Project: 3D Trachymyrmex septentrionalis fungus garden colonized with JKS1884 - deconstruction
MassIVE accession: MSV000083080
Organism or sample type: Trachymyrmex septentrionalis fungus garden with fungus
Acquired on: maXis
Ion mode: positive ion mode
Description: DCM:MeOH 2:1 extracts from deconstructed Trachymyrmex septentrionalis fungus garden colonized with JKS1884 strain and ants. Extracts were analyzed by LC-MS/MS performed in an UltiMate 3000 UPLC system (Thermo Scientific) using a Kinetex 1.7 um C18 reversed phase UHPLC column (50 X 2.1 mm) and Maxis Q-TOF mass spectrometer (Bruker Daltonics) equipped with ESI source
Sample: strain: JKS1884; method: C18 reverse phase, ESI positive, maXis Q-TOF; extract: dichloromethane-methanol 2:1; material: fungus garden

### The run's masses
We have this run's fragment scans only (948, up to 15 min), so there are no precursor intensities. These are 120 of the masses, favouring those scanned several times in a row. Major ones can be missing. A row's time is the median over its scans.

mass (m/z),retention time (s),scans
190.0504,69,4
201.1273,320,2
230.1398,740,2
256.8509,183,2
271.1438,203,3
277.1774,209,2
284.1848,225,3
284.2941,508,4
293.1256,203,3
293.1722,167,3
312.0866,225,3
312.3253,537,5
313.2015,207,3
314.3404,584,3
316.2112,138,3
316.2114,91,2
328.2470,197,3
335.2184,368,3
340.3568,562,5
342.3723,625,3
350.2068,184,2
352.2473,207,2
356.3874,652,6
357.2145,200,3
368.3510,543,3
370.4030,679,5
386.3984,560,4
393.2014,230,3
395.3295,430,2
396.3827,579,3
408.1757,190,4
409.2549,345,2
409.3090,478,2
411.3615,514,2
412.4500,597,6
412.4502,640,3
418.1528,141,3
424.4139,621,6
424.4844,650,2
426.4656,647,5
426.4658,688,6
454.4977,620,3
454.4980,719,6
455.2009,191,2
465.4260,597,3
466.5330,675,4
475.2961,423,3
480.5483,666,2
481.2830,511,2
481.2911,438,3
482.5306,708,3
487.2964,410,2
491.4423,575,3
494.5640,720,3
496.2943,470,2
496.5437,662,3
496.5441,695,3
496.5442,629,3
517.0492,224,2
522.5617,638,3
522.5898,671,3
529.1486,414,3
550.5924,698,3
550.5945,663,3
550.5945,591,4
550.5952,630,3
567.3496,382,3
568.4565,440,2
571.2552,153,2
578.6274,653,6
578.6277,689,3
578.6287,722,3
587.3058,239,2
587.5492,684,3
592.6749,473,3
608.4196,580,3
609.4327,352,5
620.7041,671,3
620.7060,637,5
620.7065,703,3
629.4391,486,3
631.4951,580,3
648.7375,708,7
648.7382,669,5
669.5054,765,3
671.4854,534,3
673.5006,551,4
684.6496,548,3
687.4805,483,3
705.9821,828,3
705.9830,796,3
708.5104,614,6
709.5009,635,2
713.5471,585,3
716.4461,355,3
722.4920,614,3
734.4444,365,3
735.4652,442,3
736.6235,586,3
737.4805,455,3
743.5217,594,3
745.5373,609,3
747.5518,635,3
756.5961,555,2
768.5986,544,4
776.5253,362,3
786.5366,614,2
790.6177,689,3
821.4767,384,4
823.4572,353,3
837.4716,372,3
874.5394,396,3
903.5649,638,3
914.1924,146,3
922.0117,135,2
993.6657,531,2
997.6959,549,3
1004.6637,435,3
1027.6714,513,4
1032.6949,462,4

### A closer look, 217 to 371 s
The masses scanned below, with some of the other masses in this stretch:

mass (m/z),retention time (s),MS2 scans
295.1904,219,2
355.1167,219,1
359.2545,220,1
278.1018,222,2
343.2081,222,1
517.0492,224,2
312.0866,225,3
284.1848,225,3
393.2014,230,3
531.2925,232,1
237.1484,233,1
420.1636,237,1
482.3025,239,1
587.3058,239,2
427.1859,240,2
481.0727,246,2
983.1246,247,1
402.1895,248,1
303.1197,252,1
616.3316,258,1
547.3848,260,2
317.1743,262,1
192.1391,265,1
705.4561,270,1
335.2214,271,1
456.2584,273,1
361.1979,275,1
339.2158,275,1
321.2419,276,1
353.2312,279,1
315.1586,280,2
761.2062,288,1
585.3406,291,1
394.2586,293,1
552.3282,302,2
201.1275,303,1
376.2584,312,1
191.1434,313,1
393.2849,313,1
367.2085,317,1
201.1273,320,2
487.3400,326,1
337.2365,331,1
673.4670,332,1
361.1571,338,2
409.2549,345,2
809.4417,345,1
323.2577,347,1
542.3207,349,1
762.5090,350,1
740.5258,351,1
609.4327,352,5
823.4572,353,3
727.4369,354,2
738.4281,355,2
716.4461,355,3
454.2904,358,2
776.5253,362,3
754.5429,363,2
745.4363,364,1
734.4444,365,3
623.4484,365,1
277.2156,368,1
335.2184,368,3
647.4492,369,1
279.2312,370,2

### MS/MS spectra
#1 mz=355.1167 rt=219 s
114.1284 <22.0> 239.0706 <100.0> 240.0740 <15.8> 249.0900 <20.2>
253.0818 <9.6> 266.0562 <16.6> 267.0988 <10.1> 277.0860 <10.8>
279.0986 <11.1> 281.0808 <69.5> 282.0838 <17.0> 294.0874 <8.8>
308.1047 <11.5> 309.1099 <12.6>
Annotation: Likely formula C20H18O6 ([M+H]+, ion C20H19O6+).
Chance of each structure for C20H18O6 [M+H]+: Viridiol, COC1C(O)c2coc3c2C(C)(c2ccc4c(c2C3=O)CCC4=O)C1O, p=0.38; B-norviridiol lactone, COC1C(O)c2coc(=O)c3c2C(C)(c2ccc4c(c2-3)CCC4=O)C1O, p=0.06; other, p=0.56
Peaks: 308.1047: C19H16O4+•; 281.0808: C17H13O4+ (C3H6O2 lost); 277.0860: C18H13O3+ (C2H6O3 lost); 249.0900: C17H13O2+; 239.0706: C15H11O3+

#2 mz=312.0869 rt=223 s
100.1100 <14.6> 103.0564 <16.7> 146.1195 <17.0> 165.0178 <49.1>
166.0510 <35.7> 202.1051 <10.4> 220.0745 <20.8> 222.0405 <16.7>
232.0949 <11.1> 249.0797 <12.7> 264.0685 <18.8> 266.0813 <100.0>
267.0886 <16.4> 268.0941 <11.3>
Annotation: Ion formula probably C17H14NO5+.
Chance of each structure for C17H13NO5 [M+H]+: Phthalyltyrosine, O=C(O)C(Cc1ccc(O)cc1)N1C(=O)c2ccccc2C1=O, p=0.38; other, p=0.62
Peaks: 267.0886: C16H13NO3+•; 266.0813: C16H12NO3+ (CH2O2 lost); 249.0797: C16H11NO2+•; 222.0405: C10H8NO5+ (C7H6 lost); 166.0510: C8H8NO3+; 165.0178: C8H5O4+

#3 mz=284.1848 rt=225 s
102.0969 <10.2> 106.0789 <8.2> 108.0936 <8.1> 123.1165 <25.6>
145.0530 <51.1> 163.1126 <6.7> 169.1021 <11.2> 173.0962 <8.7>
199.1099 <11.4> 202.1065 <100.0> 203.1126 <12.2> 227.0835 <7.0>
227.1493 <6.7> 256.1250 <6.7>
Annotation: Ion formula probably C15H26NO4+.

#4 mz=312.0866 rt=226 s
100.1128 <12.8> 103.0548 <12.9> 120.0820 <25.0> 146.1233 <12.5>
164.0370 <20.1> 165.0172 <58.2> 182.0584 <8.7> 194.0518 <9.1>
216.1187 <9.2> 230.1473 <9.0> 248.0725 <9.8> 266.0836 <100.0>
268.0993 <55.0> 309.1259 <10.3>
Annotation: The ion is C17H14NO5+. This scan alone may not settle the call.

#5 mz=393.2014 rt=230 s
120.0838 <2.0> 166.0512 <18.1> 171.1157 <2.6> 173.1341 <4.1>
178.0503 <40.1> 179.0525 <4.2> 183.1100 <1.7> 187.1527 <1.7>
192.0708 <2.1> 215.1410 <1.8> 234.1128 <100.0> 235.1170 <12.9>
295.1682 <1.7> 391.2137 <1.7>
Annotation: Ion formula probably C20H29N2O6+.
Peaks: 234.1128: C13H16NO3+; 178.0503: C9H8NO3+

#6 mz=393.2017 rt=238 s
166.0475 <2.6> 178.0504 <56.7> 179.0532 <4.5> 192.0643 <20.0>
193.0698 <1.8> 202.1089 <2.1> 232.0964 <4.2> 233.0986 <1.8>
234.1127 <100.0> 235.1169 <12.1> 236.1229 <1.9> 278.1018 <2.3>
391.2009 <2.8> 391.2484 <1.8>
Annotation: Ion formula probably C20H29N2O6+.
Peaks: 234.1127: C13H16NO3+; 232.0964: C13H14NO3+; 178.0504: C9H8NO3+

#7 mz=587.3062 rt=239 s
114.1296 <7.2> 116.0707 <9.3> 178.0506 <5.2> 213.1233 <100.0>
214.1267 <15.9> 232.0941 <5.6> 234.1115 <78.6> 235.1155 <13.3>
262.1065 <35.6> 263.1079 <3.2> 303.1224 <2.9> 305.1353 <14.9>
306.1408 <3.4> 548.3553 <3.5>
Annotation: Likely formula C30H42N4O8 ([M+H]+, ion C30H43N4O8+). Another ion of the same compound would help confirm this.
Peaks: 305.1353: C12H21N2O7+; 232.0941: C8H14N3O5+; 213.1233: C10H17N2O3+; 178.0506: C9H8NO3+; 116.0707: C5H10NO2+

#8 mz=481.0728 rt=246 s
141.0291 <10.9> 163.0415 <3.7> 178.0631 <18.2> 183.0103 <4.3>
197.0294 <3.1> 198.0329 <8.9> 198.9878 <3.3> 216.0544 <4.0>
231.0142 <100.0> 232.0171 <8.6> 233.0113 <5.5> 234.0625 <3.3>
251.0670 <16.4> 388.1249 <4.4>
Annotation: Likely formula C20H20N2O8S2 ([M+H]+, ion C20H21N2O8S2+).
Chance of each structure for C20H20N2O8S2 [M+H]+: Gliovirin, COc1ccc(C2SSC34CC56OC5C=CC(O)C6ON3C(=O)C2NC4=O)c(O)c1OC, p=0.18; COc1ccc(C2SC3NC(=O)C4(CC56OC5C=CC(O)C6ON4C3=O)S2)c(O)c1OC, p=0.06; other, p=0.76
Peaks: 233.0113: C8H9O6S+; 178.0631: C10H10O3+•; 141.0291: C5H5N2O3+

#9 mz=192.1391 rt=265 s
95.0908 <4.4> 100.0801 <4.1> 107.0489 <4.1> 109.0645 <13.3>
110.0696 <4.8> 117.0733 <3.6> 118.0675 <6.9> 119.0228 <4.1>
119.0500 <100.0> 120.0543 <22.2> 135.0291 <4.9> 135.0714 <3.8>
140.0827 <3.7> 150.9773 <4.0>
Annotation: The ion is C12H18NO+.
Peaks: 119.0500: C8H7O+ (C4H11N lost); 109.0645: C7H9O+ (C5H9N lost); 107.0489: C7H7O+ (C5H11N lost)

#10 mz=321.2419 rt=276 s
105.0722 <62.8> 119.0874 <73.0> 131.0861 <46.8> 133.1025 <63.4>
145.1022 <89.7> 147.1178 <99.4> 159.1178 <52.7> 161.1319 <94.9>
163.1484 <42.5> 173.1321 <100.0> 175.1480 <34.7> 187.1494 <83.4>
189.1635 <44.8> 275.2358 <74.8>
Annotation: The ion is C20H33O3+.
Peaks: 189.1635: C14H21+; 187.1494: C14H19+; 175.1480: C13H19+; 173.1321: C13H17+; 163.1484: C12H19+; 161.1319: C12H17+; 159.1178: C12H15+; 147.1178: C11H15+; 145.1022: C11H13+; 131.0861: C10H11+

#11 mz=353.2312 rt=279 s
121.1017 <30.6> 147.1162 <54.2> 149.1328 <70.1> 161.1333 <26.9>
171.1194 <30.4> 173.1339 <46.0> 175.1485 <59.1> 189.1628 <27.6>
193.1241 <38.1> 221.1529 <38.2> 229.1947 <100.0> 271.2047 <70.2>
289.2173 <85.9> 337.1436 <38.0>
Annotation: Likely formula C20H32O5 ([M+H]+, ion C20H33O5+).
Peaks: 289.2173: C19H29O2+ (CH2O2 + H2O lost); 271.2047: C19H27O+; 229.1947: C17H25+; 221.1529: C14H21O2+; 175.1485: C13H19+; 161.1333: C12H17+; 149.1328: C11H17+; 147.1162: C11H15+; 121.1017: C9H13+

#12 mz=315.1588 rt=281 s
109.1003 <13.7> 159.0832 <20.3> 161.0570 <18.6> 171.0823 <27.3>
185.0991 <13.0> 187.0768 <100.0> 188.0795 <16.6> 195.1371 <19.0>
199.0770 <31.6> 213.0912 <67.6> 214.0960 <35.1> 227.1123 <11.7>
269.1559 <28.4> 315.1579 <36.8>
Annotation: Ion formula probably C19H23O4+.

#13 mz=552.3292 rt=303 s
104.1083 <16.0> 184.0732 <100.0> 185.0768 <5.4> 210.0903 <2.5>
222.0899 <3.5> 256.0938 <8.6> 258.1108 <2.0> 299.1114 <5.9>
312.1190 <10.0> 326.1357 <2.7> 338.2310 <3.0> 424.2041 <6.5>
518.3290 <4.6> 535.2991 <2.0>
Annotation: A weak lead: LPC 18:2;O2, C26H50NO9P, [M+H]+.
Peaks: 256.0938: C8H19NO6P+; 184.0732: C5H15NO4P+

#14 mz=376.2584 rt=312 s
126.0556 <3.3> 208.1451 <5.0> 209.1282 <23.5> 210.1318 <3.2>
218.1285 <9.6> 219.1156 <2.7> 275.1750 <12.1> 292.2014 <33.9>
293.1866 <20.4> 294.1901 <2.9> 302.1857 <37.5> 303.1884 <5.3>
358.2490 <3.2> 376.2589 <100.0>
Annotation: The ion is C21H34N3O3+. Likely class: Benzene and substituted derivatives.
Peaks: 376.2589: C21H34N3O3+ (precursor); 358.2490: C21H32N3O2+ (H2O lost); 302.1857: C17H24N3O2+ (C4H10O lost); 293.1866: C16H25N2O3+ (C5H9N lost); 292.2014: C16H26N3O2+ (C5H8O lost); 275.1750: C16H23N2O2+; 218.1285: C12H16N3O+; 209.1282: C11H17N2O2+; 208.1451: C11H18N3O+; 126.0556: C6H8NO2+

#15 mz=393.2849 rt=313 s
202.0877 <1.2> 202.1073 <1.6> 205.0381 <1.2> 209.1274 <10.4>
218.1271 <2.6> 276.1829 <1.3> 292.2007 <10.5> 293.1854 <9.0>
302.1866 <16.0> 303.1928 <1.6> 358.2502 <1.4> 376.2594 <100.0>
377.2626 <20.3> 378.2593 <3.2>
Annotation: Tentatively CC(C)(C)C(=O)Nc1cc(NC(=O)C(C)(C)C)cc(NC(=O)C(C)(C)C)c1 (C21H33N3O3, [M+NH4]+). Likely class: Benzene and substituted derivatives.
Chance of each structure for C21H33N3O3 [M+NH4]+: CC(C)(C)C(=O)Nc1cc(NC(=O)C(C)(C)C)cc(NC(=O)C(C)(C)C)c1, p=0.67; N-[3,5-bis(2-methylbutanoylamino)phenyl]-2-methylbutanamide, CCC(C)C(=O)Nc1cc(NC(=O)C(C)CC)cc(NC(=O)C(C)CC)c1, p=0.05; other, p=0.28
Peaks: 376.2594: C21H34N3O3+ (NH3 lost); 302.1866: C19H26O3+•; 293.1854: C16H25N2O3+

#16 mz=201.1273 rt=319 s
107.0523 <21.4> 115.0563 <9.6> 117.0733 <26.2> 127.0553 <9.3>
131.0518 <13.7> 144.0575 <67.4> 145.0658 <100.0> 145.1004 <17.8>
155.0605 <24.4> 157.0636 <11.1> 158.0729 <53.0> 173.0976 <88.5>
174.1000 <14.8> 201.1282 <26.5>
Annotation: The ion is C14H17O+.
Peaks: 201.1282: C14H17O+ (precursor); 158.0729: C11H10O+•; 145.0658: C10H9O+ (C4H8 lost); 144.0575: C10H8O+•; 127.0553: C10H7+ (C4H10O lost)

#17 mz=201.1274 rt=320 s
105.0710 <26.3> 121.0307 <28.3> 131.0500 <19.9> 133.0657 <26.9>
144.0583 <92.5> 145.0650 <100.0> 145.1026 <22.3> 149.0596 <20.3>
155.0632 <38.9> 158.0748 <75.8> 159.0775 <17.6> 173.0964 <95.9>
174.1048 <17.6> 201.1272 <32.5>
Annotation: Ion formula probably C14H17O+. The call may need more than this one scan.

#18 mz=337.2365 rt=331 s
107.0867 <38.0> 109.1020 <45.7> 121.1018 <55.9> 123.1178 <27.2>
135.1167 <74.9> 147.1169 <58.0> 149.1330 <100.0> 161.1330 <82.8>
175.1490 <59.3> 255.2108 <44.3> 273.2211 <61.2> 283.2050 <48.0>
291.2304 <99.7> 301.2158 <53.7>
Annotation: Likely formula C20H32O4 ([M+H]+, ion C20H33O4+).
Chance of each structure for C20H32O4 [M+H]+: Dihydroagathic acid, C=C1CCC2C(C)(C(=O)O)CCCC2(C)C1CCC(C)CC(=O)O, p=0.23; other, p=0.77
Peaks: 301.2158: C20H29O2+ (2 H2O lost); 283.2050: C20H27O+ (3 H2O lost); 273.2211: C19H29O+ (CH2O2 + H2O lost); 255.2108: C19H27+; 175.1490: C13H19+; 161.1330: C12H17+; 149.1330: C11H17+; 147.1169: C11H15+; 135.1167: C10H15+; 123.1178: C9H15+; 121.1018: C9H13+; 109.1020: C8H13+

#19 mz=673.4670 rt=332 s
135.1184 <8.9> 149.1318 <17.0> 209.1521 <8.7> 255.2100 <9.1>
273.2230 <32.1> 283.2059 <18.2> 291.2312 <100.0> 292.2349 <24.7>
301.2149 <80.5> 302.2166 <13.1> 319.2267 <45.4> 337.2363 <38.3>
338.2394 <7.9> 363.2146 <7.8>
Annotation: Elutes with scan 18, and the two masses fit one molecule, C20H32O4, as [M+H]+ there and [2M+H]+ here. That would make the ion C40H65O8+.
Peaks: 337.2363: C20H33O4+; 319.2267: C20H31O3+; 291.2312: C19H31O2+; 283.2059: C20H27O+; 273.2230: C19H29O+; 255.2100: C19H27+; 149.1318: C11H17+

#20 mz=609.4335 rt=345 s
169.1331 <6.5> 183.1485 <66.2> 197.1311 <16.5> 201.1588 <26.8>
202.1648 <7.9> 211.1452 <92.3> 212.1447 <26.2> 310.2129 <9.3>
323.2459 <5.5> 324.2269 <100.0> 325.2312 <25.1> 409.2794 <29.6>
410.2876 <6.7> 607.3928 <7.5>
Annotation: Likely formula C31H56N6O6 ([M+H]+, ion C31H57N6O6+).
Chance of each structure for C31H56N6O6 [M+H]+: CCC(C)C(NC(=O)C1CCCN1)C(=O)NC(CC(C)C)C(=O)NC(C)(C)C(=O)N1CCCC1C(=O)NC(CO)C(C)C, p=0.13; other, p=0.87
Peaks: 310.2129: C16H28N3O3+; 212.1447: C15H18N+; 211.1452: C11H19N2O2+; 169.1331: C9H17N2O+

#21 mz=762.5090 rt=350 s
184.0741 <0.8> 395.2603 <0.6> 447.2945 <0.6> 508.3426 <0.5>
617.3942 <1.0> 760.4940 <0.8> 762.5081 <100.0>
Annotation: Level 4: C43H73NO8P+.
Peaks: 762.5081: C43H73NO8P+ (precursor); 395.2603: C26H35O3+; 184.0741: C5H15NO4P+

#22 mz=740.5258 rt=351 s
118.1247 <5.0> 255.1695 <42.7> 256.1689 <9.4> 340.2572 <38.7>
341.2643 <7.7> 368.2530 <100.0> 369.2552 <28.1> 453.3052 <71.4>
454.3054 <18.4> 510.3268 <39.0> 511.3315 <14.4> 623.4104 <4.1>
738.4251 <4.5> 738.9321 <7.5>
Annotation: Likely formula C37H69N7O8 ([M+H]+, ion C37H70N7O8+). Likely class: Polypeptides.
Peaks: 623.4104: C31H55N6O7+; 453.3052: C18H41N6O7+; 340.2572: C13H34N5O5+

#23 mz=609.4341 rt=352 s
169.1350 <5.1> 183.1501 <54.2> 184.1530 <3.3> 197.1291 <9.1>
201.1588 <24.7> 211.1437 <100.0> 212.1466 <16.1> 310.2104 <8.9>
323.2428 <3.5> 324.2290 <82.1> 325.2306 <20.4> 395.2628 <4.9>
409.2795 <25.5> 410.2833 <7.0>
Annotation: Likely formula C31H56N6O6 ([M+H]+, ion C31H57N6O6+).
Chance of each structure for C31H56N6O6 [M+H]+: CCC(C)C(NC(=O)C1CCCN1)C(=O)NC(CC(C)C)C(=O)NC(C)(C)C(=O)N1CCCC1C(=O)NC(CO)C(C)C, p=0.13; other, p=0.87
Peaks: 395.2628: C15H35N6O6+; 324.2290: C17H30N3O3+; 211.1437: C11H19N2O2+; 197.1291: C10H17N2O2+; 183.1501: C10H19N2O+

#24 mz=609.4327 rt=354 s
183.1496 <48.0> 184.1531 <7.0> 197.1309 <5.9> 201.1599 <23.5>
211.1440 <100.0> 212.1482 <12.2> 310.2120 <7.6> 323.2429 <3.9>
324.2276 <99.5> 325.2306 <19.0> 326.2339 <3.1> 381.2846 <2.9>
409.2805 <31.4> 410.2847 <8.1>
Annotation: Likely formula C31H56N6O6 ([M+H]+, ion C31H57N6O6+).
Chance of each structure for C31H56N6O6 [M+H]+: CCC(C)C(NC(=O)C1CCCN1)C(=O)NC(CC(C)C)C(=O)NC(C)(C)C(=O)N1CCCC1C(=O)NC(CO)C(C)C, p=0.13; other, p=0.87
Peaks: 409.2805: C21H37N4O4+; 310.2120: C16H28N3O3+; 211.1440: C11H19N2O2+; 201.1599: C10H21N2O2+; 183.1496: C10H19N2O+

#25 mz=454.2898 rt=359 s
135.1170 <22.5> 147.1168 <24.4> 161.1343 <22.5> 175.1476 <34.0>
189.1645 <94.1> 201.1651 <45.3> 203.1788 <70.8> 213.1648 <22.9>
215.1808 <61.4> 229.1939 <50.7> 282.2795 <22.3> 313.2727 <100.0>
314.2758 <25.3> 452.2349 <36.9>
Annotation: Fragments are those of a lysophosphatidylethanolamine. Mass fits LPE 16:0, C21H44NO7P, as [M+H]+.
Peaks: 313.2727: C19H37O3+; 282.2795: C18H36NO+; 215.1808: C16H23+; 213.1648: C16H21+; 203.1788: C15H23+; 201.1651: C15H21+; 189.1645: C14H21+; 175.1476: C13H19+; 147.1168: C11H15+; 135.1170: C10H15+

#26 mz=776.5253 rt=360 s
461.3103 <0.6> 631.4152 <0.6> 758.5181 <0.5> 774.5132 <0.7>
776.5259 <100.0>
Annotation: Ion formula probably C38H71N7NaO8+. Likely class: Polypeptides. Another ion of the same compound would help confirm this.
Peaks: 776.5259: C38H71N7NaO8+ (precursor); 758.5181: C38H69N7NaO7+ (H2O lost); 631.4152: C31H56N6NaO6+

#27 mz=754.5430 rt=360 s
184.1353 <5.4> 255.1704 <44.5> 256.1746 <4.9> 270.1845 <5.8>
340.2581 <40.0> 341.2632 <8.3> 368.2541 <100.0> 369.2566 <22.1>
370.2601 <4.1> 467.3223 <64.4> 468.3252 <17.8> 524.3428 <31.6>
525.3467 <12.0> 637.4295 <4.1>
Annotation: Tentatively Hypocrin NPDG C, CCCCCCCC(=O)NC(C)(C)C(=O)NCC(=O)NC(CC(C)C)C(=O)NC(C)(C)C(=O)NCC(=O)NC(C(=O)NC(CO)CC(C)C)C(C)CC or a related isomer (C38H71N7O8, [M+H]+). Likely class: Polypeptides.
Peaks: 637.4295: C32H57N6O7+; 368.2541: C19H34N3O4+; 255.1704: C13H23N2O3+

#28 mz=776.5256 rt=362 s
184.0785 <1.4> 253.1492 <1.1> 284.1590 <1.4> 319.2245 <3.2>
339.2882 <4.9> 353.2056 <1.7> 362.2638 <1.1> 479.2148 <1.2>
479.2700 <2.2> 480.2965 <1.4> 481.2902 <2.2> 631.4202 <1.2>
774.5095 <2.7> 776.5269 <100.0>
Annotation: Appears at about the same time as scan 27, and together they fit one molecule, C38H71N7O8, as [M+H]+ there and [M+Na]+ here. Tentatively Hypocrin NPDG C, CCCCCCCC(=O)NC(C)(C)C(=O)NCC(=O)NC(CC(C)C)C(=O)NC(C)(C)C(=O)NCC(=O)NC(C(=O)NC(CO)CC(C)C)C(C)CC or a related isomer (C38H71N7O8, [M+Na]+). Another ion of the same compound would help confirm this.
Peaks: 776.5269: C38H71N7NaO8+ (precursor); 479.2148: C20H32N4NaO8+

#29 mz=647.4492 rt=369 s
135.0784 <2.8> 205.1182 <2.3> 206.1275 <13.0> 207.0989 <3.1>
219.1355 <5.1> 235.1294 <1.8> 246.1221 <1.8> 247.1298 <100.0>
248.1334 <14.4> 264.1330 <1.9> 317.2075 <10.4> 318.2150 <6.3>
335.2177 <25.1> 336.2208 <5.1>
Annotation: The ion is C36H64NaO8+.
Peaks: 317.2075: C18H30NaO3+; 247.1298: C13H20NaO3+; 219.1355: C12H20NaO2+

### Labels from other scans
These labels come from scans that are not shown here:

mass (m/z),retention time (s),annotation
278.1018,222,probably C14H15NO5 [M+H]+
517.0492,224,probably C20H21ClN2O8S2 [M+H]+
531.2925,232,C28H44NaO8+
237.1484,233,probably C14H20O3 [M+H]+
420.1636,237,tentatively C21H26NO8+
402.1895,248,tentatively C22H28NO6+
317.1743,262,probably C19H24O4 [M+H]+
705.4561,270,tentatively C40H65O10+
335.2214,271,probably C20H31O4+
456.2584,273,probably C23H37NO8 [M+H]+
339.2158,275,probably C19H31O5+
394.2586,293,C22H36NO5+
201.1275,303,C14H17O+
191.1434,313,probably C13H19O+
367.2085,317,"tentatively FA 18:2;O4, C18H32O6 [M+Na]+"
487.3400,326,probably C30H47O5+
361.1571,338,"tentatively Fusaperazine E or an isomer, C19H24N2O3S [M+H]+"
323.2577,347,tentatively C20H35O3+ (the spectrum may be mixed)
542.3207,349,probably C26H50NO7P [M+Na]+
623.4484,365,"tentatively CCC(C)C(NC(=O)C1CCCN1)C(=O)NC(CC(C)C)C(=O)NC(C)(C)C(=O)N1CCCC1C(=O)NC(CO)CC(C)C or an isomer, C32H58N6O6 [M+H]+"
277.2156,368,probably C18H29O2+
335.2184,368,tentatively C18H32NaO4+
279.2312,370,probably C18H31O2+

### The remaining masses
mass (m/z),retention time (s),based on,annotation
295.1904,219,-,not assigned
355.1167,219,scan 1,probably C20H18O6 [M+H]+
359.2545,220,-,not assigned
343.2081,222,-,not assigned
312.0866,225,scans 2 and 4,tentatively C17H14NO5+
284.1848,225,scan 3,tentatively C15H26NO4+
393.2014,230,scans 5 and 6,tentatively C20H29N2O6+
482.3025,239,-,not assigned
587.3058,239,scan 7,probably C30H42N4O8 [M+H]+
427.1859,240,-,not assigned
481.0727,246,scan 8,probably C20H20N2O8S2 [M+H]+
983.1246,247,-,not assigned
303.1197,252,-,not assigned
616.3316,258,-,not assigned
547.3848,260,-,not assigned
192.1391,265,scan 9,C12H18NO+
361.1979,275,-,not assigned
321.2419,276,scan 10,C20H33O3+
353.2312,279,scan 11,probably C20H32O5 [M+H]+
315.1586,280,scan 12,tentatively C19H23O4+
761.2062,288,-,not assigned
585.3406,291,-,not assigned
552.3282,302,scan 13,"tentatively LPC 18:2;O2, C26H50NO9P [M+H]+"
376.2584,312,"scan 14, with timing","probably [M+H]+ of the molecule that gives 393.2849 (C21H33N3O3), usually a lab contaminant"
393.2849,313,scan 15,"tentatively CC(C)(C)C(=O)Nc1cc(NC(=O)C(C)(C)C)cc(NC(=O)C(C)(C)C)c1, C21H33N3O3 [M+NH4]+, usually a lab contaminant"
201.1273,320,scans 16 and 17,C14H17O+
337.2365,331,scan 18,probably C20H32O4 [M+H]+
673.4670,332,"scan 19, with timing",probably [2M+H]+ of the molecule that gives 337.2365 (C20H32O4)
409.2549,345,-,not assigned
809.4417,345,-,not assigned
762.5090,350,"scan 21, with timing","C43H73NO8P+, though it may just be [M+Na]+ of the molecule that gives 740.5258 (C37H69N7O8)"
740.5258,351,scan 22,probably C37H69N7O8 [M+H]+
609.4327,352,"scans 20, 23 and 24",probably C31H56N6O6 [M+H]+
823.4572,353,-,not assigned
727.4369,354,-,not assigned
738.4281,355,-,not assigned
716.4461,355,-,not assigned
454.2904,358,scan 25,"LPE 16:0, C21H44NO7P [M+H]+"
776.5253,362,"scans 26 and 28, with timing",probably [M+Na]+ of the molecule that gives 754.5429 (tentatively Hypocrin NPDG C or an isomer)
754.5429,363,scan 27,"tentatively Hypocrin NPDG C or an isomer, C38H71N7O8 [M+H]+"
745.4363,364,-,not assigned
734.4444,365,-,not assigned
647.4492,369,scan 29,C36H64NaO8+

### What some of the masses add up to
- At 313 s, 2 masses probably come from one molecule, tentatively CC(C)(C)C(=O)Nc1cc(NC(=O)C(C)(C)C)cc(NC(=O)C(C)(C)C)c1 (C21H33N3O3), usually a lab contaminant: 393.2849 [M+NH4]+ and 376.2584 [M+H]+.
- At 331 s, 2 masses probably come from one molecule, C20H32O4: 337.2365 [M+H]+ and 673.4670 [2M+H]+.
- At 363 s, 2 masses probably come from one molecule, tentatively Hypocrin NPDG C or an isomer (C38H71N7O8): 754.5429 [M+H]+ and 776.5253 [M+Na]+.